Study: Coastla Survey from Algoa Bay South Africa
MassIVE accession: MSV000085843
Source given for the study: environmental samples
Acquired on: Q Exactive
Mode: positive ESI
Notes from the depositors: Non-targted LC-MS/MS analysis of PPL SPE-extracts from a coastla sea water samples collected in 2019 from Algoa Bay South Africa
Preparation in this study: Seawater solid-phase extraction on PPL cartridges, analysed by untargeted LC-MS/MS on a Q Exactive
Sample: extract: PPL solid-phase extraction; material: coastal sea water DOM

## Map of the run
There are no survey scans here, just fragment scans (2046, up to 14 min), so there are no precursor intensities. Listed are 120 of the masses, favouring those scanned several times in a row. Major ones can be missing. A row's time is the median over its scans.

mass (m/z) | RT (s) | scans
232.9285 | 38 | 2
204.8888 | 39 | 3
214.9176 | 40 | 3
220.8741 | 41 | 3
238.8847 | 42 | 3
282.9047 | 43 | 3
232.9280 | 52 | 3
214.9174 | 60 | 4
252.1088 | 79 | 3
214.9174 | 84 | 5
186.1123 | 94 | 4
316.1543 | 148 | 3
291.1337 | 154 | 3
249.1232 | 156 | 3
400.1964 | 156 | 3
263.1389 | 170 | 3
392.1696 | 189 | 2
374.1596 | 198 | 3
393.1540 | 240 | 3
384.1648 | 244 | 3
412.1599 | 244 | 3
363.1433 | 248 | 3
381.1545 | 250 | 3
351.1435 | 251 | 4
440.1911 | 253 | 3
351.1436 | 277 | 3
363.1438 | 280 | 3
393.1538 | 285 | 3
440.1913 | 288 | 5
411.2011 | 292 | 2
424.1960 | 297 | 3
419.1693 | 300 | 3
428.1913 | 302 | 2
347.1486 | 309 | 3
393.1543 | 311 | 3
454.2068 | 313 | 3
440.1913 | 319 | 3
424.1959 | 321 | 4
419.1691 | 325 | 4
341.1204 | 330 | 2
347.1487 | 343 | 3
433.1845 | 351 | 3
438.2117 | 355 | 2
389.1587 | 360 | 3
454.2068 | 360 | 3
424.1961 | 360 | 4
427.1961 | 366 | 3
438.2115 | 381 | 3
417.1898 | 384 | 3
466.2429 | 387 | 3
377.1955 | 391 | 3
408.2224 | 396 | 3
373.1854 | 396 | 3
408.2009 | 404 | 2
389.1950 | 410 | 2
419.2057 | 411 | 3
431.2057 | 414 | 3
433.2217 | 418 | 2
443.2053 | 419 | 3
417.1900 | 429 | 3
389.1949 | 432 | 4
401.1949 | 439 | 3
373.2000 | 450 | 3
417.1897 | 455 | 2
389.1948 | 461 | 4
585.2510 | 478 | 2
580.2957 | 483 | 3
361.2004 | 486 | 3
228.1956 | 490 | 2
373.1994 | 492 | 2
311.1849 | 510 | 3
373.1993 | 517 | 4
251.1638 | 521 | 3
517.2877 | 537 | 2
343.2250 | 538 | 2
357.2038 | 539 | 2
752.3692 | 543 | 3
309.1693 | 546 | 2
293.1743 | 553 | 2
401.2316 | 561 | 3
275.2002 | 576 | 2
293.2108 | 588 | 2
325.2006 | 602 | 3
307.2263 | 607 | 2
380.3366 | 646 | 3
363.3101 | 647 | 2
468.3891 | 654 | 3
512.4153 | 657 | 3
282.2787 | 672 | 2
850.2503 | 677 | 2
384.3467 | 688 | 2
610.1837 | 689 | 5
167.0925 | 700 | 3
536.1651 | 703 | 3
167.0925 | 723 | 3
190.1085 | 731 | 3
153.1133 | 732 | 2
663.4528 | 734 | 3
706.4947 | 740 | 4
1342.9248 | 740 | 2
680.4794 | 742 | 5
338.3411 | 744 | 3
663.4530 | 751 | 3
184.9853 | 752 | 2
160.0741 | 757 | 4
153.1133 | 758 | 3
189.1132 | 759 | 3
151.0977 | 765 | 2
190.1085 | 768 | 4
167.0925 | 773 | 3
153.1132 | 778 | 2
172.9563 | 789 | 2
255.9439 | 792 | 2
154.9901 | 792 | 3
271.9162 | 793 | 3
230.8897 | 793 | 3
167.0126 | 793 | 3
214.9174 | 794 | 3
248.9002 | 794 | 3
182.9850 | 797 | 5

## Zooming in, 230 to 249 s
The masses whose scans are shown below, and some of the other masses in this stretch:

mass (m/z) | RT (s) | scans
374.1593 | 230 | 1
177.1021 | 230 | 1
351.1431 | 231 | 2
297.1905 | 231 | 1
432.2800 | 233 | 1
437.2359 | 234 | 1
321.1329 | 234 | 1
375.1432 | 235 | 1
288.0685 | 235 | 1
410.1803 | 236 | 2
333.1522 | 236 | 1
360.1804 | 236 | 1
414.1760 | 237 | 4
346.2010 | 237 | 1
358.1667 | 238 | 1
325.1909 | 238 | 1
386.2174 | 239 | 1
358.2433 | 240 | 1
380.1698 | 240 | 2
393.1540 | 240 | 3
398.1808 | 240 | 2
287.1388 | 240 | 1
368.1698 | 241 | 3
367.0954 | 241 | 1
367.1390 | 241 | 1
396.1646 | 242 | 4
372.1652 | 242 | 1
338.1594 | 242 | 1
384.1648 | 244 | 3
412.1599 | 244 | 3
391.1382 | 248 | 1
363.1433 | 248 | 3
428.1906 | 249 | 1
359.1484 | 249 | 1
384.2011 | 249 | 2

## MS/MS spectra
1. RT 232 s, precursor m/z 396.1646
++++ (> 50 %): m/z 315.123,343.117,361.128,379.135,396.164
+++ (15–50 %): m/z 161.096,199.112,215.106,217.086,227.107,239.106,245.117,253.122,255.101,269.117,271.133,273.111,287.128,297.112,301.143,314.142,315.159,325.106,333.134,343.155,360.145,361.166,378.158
The ion is C19H26NO8+. (p = 0.99).
Peaks:
- 396.164 precursor
- 361.128 C19H21O7+ (loss of H2O + NH3)
- 360.145 C19H22NO6+ (loss of 2 H2O)
- 343.117 C19H19O6+ (loss of 2 H2O + NH3)
- 333.134 C18H21O6+ (loss of CH5NO2)
- 315.123 C18H19O5+
- 301.143 C18H21O4+ (loss of CH5NO4)
- 297.112 C18H17O4+
- 287.128 C17H19O4+
- 271.133 C17H19O3+
- 269.117 C17H17O3+
- 255.101 C16H15O3+
- 245.117 C15H17O3+
- 227.107 C15H15O2+
- 217.086 C13H13O3+
- 215.106 C14H15O2+
- 199.112 C14H15O+
- 161.096 C11H13O+

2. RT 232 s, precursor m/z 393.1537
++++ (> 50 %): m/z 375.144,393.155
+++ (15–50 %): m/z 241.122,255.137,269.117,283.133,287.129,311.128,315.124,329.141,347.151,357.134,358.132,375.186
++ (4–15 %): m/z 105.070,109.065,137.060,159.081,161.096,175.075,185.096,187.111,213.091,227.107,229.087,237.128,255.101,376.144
Likely formula C20H24O8 ([M+H]+, ion C20H25O8+). (p = 0.94).
Peaks:
- 393.155 precursor
- 375.144 C20H23O7+ (loss of H2O)
- 357.134 C20H21O6+ (loss of 2 H2O)
- 315.124 C18H19O5+ (loss of C2H6O3)
- 311.128 C19H19O4+
- 287.129 C17H19O4+
- 283.133 C18H19O3+
- 241.122 C16H17O2+
- 237.128 C17H17O+
- 229.087 C14H13O3+
- 227.107 C15H15O2+
- 213.091 C14H13O2+
- 187.111 C13H15O+
- 185.096 C13H13O+
- 175.075 C11H11O2+
- 161.096 C11H13O+
- 159.081 C11H11O+
- 137.060 C8H9O2+
- 109.065 C7H9O+
- 105.070 C8H9+

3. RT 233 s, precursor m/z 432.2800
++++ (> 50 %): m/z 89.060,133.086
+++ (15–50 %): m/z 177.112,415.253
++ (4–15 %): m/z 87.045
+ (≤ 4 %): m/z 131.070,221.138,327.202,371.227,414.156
Likely Nonaethylene glycol, OCCOCCOCCOCCOCCOCCOCCOCCOCCO (C18H38O10, [M+NH4]+). (p = 0.88). Class: Organooxygen compounds.
Peaks:
- 415.253 C18H39O10+ (loss of NH3)
- 177.112 C8H17O4+ (*CCOCCOCCOCCO)
- 133.086 C6H13O3+ (*CCOCCOCCO)
- 89.060 C4H9O2+ (*CCOCCO)
- 87.045 C4H7O2+
Structure candidates for C18H38O10 [M+NH4]+, most likely first:
- Nonaethylene glycol, OCCOCCOCCOCCOCCOCCOCCOCCOCCO 0.88
- not listed 0.12

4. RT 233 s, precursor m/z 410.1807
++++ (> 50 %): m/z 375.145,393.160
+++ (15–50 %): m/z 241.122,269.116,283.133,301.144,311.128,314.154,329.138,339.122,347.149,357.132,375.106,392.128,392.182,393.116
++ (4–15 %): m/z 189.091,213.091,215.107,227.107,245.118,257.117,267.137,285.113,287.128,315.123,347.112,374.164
Likely formula C20H24O8 ([M+NH4]+, ion C20H28NO8+). (p = 0.96).
Peaks:
- 375.145 C20H23O7+ (loss of H2O + NH3)
- 347.149 C19H23O6+ (loss of CH5NO2)
- 347.112 C18H19O7+
- 315.123 C18H19O5+
- 311.128 C19H19O4+
- 301.144 C18H21O4+
- 287.128 C17H19O4+
- 285.113 C17H17O4+
- 283.133 C18H19O3+
- 257.117 C16H17O3+
- 245.118 C15H17O3+
- 241.122 C16H17O2+
- 227.107 C15H15O2+
- 215.107 C14H15O2+
- 213.091 C14H13O2+
- 189.091 C12H13O2+

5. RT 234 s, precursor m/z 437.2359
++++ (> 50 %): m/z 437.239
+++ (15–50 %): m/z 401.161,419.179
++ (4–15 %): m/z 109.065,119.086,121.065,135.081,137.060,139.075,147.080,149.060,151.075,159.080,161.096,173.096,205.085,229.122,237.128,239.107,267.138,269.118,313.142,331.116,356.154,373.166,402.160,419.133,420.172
Appears at about the same time as scan 3, and together they fit one molecule, C18H38O10, as [M+NH4]+ there and [M+Na]+ here. So this ion is probably C18H38NaO10+.

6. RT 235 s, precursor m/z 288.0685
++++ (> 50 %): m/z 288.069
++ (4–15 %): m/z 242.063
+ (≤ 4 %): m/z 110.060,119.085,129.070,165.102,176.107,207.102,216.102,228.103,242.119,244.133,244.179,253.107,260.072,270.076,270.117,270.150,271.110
Low-mass fragments fit 129.070 C10H9+, 119.085 C9H11+, 110.060 C6H8NO+.

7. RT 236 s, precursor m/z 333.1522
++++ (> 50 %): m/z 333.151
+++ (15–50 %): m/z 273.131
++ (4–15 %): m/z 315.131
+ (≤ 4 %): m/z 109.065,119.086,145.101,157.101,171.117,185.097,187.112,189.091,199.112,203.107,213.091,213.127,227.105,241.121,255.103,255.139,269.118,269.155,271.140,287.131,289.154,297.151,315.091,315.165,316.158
Formula candidates: C19H25O3S+, score 0.28. Losses from the precursor: C2H4O2 to 273.131. Low-mass fragments fit 171.117 C13H15+, 157.101 C12H13+, 145.101 C11H13+, 119.086 C9H11+, 109.065 C7H9O+.

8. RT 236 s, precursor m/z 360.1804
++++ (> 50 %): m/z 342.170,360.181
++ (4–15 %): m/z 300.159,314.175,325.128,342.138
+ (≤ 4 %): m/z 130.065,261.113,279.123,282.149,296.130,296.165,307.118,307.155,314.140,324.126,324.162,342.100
The ion is C20H26NO5+. (p = 1.00).
Peaks:
- 360.181 precursor
- 342.170 C20H24NO4+ (loss of H2O)
- 314.175 C19H24NO3+ (loss of CH2O2)
- 300.159 C18H22NO3+ (loss of C2H4O2)

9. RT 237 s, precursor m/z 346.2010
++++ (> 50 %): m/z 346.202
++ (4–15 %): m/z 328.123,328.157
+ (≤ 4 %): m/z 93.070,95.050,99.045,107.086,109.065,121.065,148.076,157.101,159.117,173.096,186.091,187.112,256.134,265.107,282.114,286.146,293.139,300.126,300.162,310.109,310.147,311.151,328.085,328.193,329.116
Tentative composition C20H28NO4+.

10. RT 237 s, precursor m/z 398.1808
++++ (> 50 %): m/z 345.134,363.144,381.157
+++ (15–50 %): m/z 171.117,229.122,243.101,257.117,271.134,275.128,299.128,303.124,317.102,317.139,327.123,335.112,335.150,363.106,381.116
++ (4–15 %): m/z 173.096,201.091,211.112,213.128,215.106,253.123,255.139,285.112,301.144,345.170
Likely formula C19H24O8 ([M+NH4]+, ion C19H28NO8+). (p = 0.96).
Peaks:
- 363.144 C19H23O7+ (loss of H2O + NH3)
- 345.134 C19H21O6+ (loss of 2 H2O + NH3)
- 335.150 C18H23O6+ (loss of CH5NO2)
- 335.112 C17H19O7+
- 327.123 C19H19O5+
- 317.139 C18H21O5+
- 317.102 C17H17O6+
- 303.124 C17H19O5+
- 301.144 C18H21O4+
- 299.128 C18H19O4+
- 285.112 C17H17O4+
- 275.128 C16H19O4+
- 271.134 C17H19O3+
- 257.117 C16H17O3+
- 255.139 C17H19O2+
- 253.123 C17H17O2+
- 229.122 C15H17O2+
- 213.128 C15H17O+
- 211.112 C15H15O+
- 201.091 C13H13O2+
- 173.096 C12H13O+
- 171.117 C13H15+

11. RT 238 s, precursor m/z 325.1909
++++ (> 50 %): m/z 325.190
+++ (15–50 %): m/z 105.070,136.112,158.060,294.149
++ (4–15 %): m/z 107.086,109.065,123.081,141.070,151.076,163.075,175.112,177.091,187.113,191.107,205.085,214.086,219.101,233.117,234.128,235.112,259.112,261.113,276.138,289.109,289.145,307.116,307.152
The ion is C20H25N2O2+. (p = 0.99).
Peaks:
- 325.190 precursor
- 294.149 C19H20NO2+ (loss of CH5N)
- 276.138 C19H18NO+
- 235.112 C17H15O+ (loss of C3H10N2O)
- 234.128 C17H16N+ (loss of C3H9NO2)
- 214.086 C13H12NO2+
- 191.107 C12H15O2+
- 187.113 C13H15O+
- 177.091 C11H13O2+
- 175.112 C12H15O+
- 163.075 C10H11O2+
- 158.060 C10H8NO+
- 151.076 C9H11O2+
- 141.070 C11H9+
- 136.112 C9H14N+
- 123.081 C8H11O+
- 109.065 C7H9O+
- 107.086 C8H11+
- 105.070 C8H9+

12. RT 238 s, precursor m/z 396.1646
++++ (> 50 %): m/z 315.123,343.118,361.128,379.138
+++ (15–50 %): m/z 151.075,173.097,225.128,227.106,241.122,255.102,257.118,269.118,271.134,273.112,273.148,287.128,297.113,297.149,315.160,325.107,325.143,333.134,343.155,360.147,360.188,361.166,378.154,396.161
The ion is C19H26NO8+. (p = 1.00).
Peaks:
- 378.154 C19H24NO7+ (loss of H2O)
- 361.128 C19H21O7+ (loss of H2O + NH3)
- 343.118 C19H19O6+ (loss of 2 H2O + NH3)
- 333.134 C18H21O6+ (loss of CH5NO2)
- 325.107 C19H17O5+
- 315.123 C18H19O5+
- 297.113 C18H17O4+
- 287.128 C17H19O4+
- 273.148 C17H21O3+
- 273.112 C16H17O4+
- 271.134 C17H19O3+
- 269.118 C17H17O3+
- 257.118 C16H17O3+
- 255.102 C16H15O3+
- 241.122 C16H17O2+
- 227.106 C15H15O2+
- 225.128 C16H17O+
- 173.097 C12H13O+
- 151.075 C9H11O2+

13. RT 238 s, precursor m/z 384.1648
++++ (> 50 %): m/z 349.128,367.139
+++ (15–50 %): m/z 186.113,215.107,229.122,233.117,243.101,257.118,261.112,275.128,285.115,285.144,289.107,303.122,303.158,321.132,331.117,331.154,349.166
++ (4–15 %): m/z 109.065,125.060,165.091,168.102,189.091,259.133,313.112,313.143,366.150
The ion is C18H26NO8+. (p = 1.00).
Peaks:
- 367.139 C18H23O8+ (loss of NH3)
- 349.128 C18H21O7+ (loss of H2O + NH3)
- 303.122 C17H19O5+
- 289.107 C16H17O5+
- 275.128 C16H19O4+
- 259.133 C16H19O3+
- 257.118 C16H17O3+
- 215.107 C14H15O2+
- 189.091 C12H13O2+
- 186.113 C9H16NO3+
- 168.102 C9H14NO2+
- 165.091 C10H13O2+
- 125.060 C7H9O2+
- 109.065 C7H9O+

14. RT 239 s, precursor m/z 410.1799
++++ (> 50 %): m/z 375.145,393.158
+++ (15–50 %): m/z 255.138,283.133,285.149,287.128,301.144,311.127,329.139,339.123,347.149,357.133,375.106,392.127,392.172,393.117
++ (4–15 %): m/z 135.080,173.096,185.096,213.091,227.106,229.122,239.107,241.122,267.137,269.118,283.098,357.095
Likely formula C20H24O8 ([M+NH4]+, ion C20H28NO8+). (p = 0.91).
Peaks:
- 375.145 C20H23O7+ (loss of H2O + NH3)
- 357.133 C20H21O6+ (loss of 2 H2O + NH3)
- 347.149 C19H23O6+ (loss of CH5NO2)
- 339.123 C20H19O5+
- 329.139 C19H21O5+
- 301.144 C18H21O4+
- 287.128 C17H19O4+
- 285.149 C18H21O3+
- 283.133 C18H19O3+
- 269.118 C17H17O3+
- 255.138 C17H19O2+
- 229.122 C15H17O2+
- 227.106 C15H15O2+
- 213.091 C14H13O2+
- 185.096 C13H13O+
- 173.096 C12H13O+

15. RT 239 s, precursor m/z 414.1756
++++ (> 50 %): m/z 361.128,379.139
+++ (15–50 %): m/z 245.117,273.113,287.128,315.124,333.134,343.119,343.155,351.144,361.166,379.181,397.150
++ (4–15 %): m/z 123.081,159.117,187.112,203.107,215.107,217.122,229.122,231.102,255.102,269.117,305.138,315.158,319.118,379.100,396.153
Likely formula C19H24O9 ([M+NH4]+, ion C19H28NO9+). (p = 0.95).
Peaks:
- 397.150 C19H25O9+ (loss of NH3)
- 379.139 C19H23O8+ (loss of H2O + NH3)
- 361.128 C19H21O7+ (loss of 2 H2O + NH3)
- 351.144 C18H23O7+ (loss of CH5NO2)
- 343.119 C19H19O6+
- 333.134 C18H21O6+
- 319.118 C17H19O6+
- 315.124 C18H19O5+
- 287.128 C17H19O4+
- 273.113 C16H17O4+
- 269.117 C17H17O3+
- 255.102 C16H15O3+
- 231.102 C14H15O3+
- 229.122 C15H17O2+
- 217.122 C14H17O2+
- 215.107 C14H15O2+
- 203.107 C13H15O2+
- 187.112 C13H15O+
- 159.117 C12H15+
- 123.081 C8H11O+

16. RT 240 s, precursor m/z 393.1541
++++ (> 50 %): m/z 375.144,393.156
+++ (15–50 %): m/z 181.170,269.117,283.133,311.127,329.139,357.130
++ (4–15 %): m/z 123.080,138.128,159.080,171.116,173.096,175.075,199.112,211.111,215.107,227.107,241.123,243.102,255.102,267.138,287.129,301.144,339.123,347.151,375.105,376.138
Likely formula C20H24O8 ([M+H]+, ion C20H25O8+). (p = 0.91).
Peaks:
- 393.156 precursor
- 375.144 C20H23O7+ (loss of H2O)
- 347.151 C19H23O6+ (loss of CH2O2)
- 339.123 C20H19O5+ (loss of 3 H2O)
- 329.139 C19H21O5+ (loss of CH2O2 + H2O)
- 301.144 C18H21O4+ (loss of C2H4O4)
- 287.129 C17H19O4+
- 283.133 C18H19O3+
- 269.117 C17H17O3+
- 267.138 C18H19O2+
- 255.102 C16H15O3+
- 243.102 C15H15O3+
- 241.123 C16H17O2+
- 227.107 C15H15O2+
- 215.107 C14H15O2+
- 199.112 C14H15O+
- 175.075 C11H11O2+
- 173.096 C12H13O+
- 171.116 C13H15+
- 159.080 C11H11O+
- 123.080 C8H11O+

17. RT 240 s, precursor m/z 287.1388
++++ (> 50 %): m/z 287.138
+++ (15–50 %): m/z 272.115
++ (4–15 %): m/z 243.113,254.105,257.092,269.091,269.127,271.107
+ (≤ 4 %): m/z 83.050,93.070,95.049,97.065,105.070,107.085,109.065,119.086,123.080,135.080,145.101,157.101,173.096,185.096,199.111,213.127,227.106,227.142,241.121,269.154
Likely formula C16H18N2O3 ([M+H]+, ion C16H19N2O3+). (p = 0.91).
Peaks:
- 287.138 precursor
- 272.115 C15H16N2O3+•
- 257.092 C14H13N2O3+ (loss of C2H6)
- 254.105 C15H14N2O2+•
- 243.113 C14H15N2O2+ (loss of C2H4O)
- 227.106 C15H15O2+ (loss of CH4N2O)
- 213.127 C15H17O+ (loss of CH2N2O2)
- 199.111 C14H15O+ (loss of C2H4N2O2)
- 185.096 C13H13O+
- 173.096 C12H13O+
- 157.101 C12H13+
- 145.101 C11H13+
- 123.080 C8H11O+
- 119.086 C9H11+
- 109.065 C7H9O+
- 107.085 C8H11+
- 105.070 C8H9+
- 97.065 C6H9O+
- 95.049 C6H7O+
- 93.070 C7H9+
- 83.050 C5H7O+
Structure candidates for C16H18N2O3 [M+H]+, most likely first:
- COc1ccc2c(c1OC)CCn1c(N)cc(=O)c(C)c1-2 0.07
- COc1cc2c(cc1OC)-c1c3n(c(=O)n1CC2)CCC3 0.03
- not listed 0.90

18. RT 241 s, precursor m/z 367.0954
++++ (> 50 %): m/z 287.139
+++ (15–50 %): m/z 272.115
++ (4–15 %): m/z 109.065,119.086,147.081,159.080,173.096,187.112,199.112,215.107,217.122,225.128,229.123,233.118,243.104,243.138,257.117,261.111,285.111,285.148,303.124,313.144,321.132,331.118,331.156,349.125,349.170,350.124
Tentative composition C16H19N2O6S+. (p = 0.61).
Peaks:
- 287.139 C16H19N2O3+ (loss of SO3)
- 272.115 C15H16N2O3+•
- 233.118 C14H17O3+
- 229.123 C15H17O2+
- 217.122 C14H17O2+
- 215.107 C14H15O2+
- 199.112 C14H15O+
- 187.112 C13H15O+
- 173.096 C12H13O+
- 159.080 C11H11O+
- 147.081 C10H11O+
- 119.086 C9H11+
- 109.065 C7H9O+

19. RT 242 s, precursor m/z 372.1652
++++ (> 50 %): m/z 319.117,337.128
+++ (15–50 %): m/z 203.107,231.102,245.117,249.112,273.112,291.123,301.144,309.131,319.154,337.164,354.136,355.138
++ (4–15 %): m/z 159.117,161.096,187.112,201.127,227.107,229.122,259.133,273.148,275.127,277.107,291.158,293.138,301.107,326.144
Likely formula C17H22O8 ([M+NH4]+, ion C17H26NO8+).

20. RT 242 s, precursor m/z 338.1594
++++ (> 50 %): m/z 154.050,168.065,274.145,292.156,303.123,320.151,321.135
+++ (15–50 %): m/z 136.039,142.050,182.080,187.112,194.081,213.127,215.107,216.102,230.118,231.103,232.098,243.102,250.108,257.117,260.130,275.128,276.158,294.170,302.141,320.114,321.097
Losses from the precursor: NH3 to 321.135, H2O + NH3 to 303.123, CH2O2 to 292.156, CH2O2 + H2O to 274.145. Low-mass fragments fit 168.065 C8H10NO3+, 154.050 C7H8NO3+, 142.050 C6H8NO3+.

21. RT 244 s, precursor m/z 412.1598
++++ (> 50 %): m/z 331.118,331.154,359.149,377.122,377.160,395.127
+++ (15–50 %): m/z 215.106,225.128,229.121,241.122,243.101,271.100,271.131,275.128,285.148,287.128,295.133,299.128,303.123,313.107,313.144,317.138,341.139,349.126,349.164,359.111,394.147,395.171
Tentative composition C19H26NO9+. This ion alone may not settle the call.

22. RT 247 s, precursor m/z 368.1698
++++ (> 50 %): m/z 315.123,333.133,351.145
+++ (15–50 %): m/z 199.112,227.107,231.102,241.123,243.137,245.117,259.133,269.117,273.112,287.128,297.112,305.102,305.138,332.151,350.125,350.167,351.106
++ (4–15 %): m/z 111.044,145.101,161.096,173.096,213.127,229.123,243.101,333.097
Likely formula C18H22O7 ([M+NH4]+, ion C18H26NO7+). (p = 0.96).
Peaks:
- 351.145 C18H23O7+ (loss of NH3)
- 333.133 C18H21O6+ (loss of H2O + NH3)
- 332.151 C18H22NO5+ (loss of 2 H2O)
- 315.123 C18H19O5+ (loss of 2 H2O + NH3)
- 305.138 C17H21O5+ (loss of CH5NO2)
- 297.112 C18H17O4+
- 287.128 C17H19O4+
- 273.112 C16H17O4+
- 269.117 C17H17O3+
- 259.133 C16H19O3+
- 245.117 C15H17O3+
- 243.101 C15H15O3+
- 241.123 C16H17O2+
- 231.102 C14H15O3+
- 229.123 C15H17O2+
- 227.107 C15H15O2+
- 199.112 C14H15O+
- 173.096 C12H13O+
- 161.096 C11H13O+
- 145.101 C11H13+
- 111.044 C6H7O2+

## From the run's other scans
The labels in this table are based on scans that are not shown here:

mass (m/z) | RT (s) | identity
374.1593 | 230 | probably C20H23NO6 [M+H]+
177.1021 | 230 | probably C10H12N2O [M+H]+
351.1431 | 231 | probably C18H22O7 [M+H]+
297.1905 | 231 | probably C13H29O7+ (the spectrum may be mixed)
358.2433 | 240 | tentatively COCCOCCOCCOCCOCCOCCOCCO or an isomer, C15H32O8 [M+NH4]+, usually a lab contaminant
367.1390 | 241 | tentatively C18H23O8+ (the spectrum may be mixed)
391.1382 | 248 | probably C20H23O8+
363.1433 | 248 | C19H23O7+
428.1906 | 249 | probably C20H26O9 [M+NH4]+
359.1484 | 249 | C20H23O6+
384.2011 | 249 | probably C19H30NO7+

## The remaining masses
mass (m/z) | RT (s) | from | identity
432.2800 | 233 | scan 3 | likely Nonaethylene glycol, C18H38O10 [M+NH4]+, usually a lab contaminant
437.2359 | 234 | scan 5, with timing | probably [M+Na]+ of the molecule that gives 432.2800 (likely Nonaethylene glycol), usually a lab contaminant
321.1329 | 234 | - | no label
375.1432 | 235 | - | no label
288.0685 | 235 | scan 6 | no label
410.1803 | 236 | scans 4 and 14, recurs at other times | probably C20H24O8 [M+NH4]+ (perhaps background, or a peak's tail)
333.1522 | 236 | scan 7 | no label
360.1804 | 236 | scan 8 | C20H26NO5+
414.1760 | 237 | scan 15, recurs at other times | probably C19H24O9 [M+NH4]+ (perhaps background, or a peak's tail)
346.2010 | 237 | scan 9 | tentatively C20H28NO4+
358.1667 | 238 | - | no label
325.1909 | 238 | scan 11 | C20H25N2O2+
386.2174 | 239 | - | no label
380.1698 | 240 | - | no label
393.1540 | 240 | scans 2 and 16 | probably C20H24O8 [M+H]+
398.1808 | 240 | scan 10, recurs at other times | probably C19H24O8 [M+NH4]+ (perhaps background, or a peak's tail)
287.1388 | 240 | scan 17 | probably C16H18N2O3 [M+H]+
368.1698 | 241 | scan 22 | probably C18H22O7 [M+NH4]+
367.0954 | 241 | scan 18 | tentatively C16H19N2O6S+
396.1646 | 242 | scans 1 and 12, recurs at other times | C19H26NO8+ (perhaps background, or a peak's tail)
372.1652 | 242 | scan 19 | probably C17H22O8 [M+NH4]+
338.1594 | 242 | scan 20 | no label
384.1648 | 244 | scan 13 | C18H26NO8+
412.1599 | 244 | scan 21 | tentatively C19H26NO9+

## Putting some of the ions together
- At 233 s, 2 masses probably come from one molecule, likely Nonaethylene glycol (C18H38O10), usually a lab contaminant: 432.2800 [M+NH4]+ and 437.2359 [M+Na]+.